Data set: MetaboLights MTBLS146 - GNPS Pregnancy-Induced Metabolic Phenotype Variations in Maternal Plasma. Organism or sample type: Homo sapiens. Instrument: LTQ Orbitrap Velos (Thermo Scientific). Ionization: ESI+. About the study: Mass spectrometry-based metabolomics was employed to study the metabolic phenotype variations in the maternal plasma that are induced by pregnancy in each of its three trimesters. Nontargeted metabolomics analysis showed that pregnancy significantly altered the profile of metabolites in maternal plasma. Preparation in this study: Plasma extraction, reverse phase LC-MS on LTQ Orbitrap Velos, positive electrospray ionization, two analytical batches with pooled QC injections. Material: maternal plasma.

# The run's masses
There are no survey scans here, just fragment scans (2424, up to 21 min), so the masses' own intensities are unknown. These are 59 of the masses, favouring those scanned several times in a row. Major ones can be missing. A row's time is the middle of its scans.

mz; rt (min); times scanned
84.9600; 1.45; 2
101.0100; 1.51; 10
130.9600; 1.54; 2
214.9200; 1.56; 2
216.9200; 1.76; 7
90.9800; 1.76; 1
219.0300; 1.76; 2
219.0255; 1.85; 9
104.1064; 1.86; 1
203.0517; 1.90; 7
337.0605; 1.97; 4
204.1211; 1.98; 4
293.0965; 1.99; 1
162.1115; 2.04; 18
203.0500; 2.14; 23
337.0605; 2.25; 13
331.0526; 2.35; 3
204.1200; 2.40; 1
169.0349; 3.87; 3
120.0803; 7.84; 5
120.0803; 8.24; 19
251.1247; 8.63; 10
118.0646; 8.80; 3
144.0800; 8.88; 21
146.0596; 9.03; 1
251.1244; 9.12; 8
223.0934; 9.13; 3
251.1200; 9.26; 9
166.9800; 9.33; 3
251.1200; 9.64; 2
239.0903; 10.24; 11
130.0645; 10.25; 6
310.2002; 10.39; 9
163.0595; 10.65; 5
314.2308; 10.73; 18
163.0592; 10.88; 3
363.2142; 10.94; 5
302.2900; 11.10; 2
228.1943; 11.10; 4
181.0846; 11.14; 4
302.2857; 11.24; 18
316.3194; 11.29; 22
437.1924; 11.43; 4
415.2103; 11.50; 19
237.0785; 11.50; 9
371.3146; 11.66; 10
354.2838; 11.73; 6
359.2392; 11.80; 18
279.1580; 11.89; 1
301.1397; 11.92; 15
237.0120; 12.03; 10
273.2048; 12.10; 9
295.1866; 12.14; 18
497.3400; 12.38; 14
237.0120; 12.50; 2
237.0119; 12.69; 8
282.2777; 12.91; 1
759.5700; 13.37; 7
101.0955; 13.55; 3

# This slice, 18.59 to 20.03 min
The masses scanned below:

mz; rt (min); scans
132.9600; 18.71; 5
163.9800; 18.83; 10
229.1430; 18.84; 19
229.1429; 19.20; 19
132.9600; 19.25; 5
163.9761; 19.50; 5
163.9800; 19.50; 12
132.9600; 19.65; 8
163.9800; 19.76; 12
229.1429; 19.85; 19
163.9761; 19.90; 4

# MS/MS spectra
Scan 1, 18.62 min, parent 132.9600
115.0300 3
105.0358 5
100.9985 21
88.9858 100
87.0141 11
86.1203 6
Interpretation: Reads as inorganic or metal-containing ion. This scan alone may not settle the call.

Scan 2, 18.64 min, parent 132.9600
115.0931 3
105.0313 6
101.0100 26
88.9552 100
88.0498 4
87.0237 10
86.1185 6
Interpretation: Reads as inorganic or metal-containing ion. This scan alone may not settle the call.

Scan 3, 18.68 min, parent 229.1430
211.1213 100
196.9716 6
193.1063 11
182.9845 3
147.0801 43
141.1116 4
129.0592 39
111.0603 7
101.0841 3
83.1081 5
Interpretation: Tentative composition C12H21O4+. This scan alone may not settle the call. Some main peaks are unassigned, so the spectrum may be mixed.

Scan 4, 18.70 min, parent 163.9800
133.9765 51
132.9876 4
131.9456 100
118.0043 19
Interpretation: Probably not a sample metabolite as such: iron adduct ion, FeC6H6NO+. This scan alone may not settle the call.

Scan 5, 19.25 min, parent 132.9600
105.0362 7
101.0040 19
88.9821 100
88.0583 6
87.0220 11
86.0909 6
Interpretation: Reads as inorganic or metal-containing ion. This scan alone may not settle the call.

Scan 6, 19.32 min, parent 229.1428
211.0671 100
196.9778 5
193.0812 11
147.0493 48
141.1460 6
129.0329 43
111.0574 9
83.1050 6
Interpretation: Tentative composition C12H21O4+. This scan alone may not settle the call. Some main peaks are unassigned, so the spectrum may be mixed.

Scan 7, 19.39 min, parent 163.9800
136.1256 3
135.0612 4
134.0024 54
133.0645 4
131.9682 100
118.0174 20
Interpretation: Reads as inorganic or metal-containing ion. This scan alone may not settle the call.

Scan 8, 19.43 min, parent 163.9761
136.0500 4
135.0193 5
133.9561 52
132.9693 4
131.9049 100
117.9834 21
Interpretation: Reads as inorganic or metal-containing ion. This scan alone may not settle the call.

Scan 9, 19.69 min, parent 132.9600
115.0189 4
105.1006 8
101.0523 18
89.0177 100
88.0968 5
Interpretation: Reads as inorganic or metal-containing ion. This scan alone may not settle the call.

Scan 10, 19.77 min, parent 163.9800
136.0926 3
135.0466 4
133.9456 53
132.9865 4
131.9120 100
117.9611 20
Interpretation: Reads as inorganic or metal-containing ion. This scan alone may not settle the call.

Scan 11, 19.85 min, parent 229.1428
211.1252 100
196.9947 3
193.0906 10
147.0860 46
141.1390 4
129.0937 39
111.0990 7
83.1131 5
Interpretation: Tentative composition C12H21O4+. This scan alone may not settle the call. Some main peaks are unassigned, so the spectrum may be mixed.

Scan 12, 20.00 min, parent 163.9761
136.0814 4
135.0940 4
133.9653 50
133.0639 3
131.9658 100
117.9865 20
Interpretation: Reads as inorganic or metal-containing ion. This scan alone may not settle the call.

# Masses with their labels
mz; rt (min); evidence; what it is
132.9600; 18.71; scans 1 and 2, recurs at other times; probably an inorganic or metal-containing ion (perhaps background, or a peak's tail)
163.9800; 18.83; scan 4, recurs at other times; probably an iron adduct ion (perhaps background, or a peak's tail)
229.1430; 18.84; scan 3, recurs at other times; tentatively C12H21O4+ (the spectrum may be mixed) (perhaps background, or a peak's tail)
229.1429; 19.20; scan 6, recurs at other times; tentatively C12H21O4+ (the spectrum may be mixed) (perhaps background, or a peak's tail)
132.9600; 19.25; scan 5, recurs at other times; probably an inorganic or metal-containing ion (perhaps background, or a peak's tail)
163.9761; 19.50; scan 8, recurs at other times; probably an inorganic or metal-containing ion (perhaps background, or a peak's tail)
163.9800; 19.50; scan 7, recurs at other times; probably an inorganic or metal-containing ion (perhaps background, or a peak's tail)
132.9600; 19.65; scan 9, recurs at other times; probably an inorganic or metal-containing ion (perhaps background, or a peak's tail)
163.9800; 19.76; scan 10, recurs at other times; probably an inorganic or metal-containing ion (perhaps background, or a peak's tail)
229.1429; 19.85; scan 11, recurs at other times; tentatively C12H21O4+ (the spectrum may be mixed) (perhaps background, or a peak's tail)
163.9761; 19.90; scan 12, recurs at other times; probably an inorganic or metal-containing ion (perhaps background, or a peak's tail)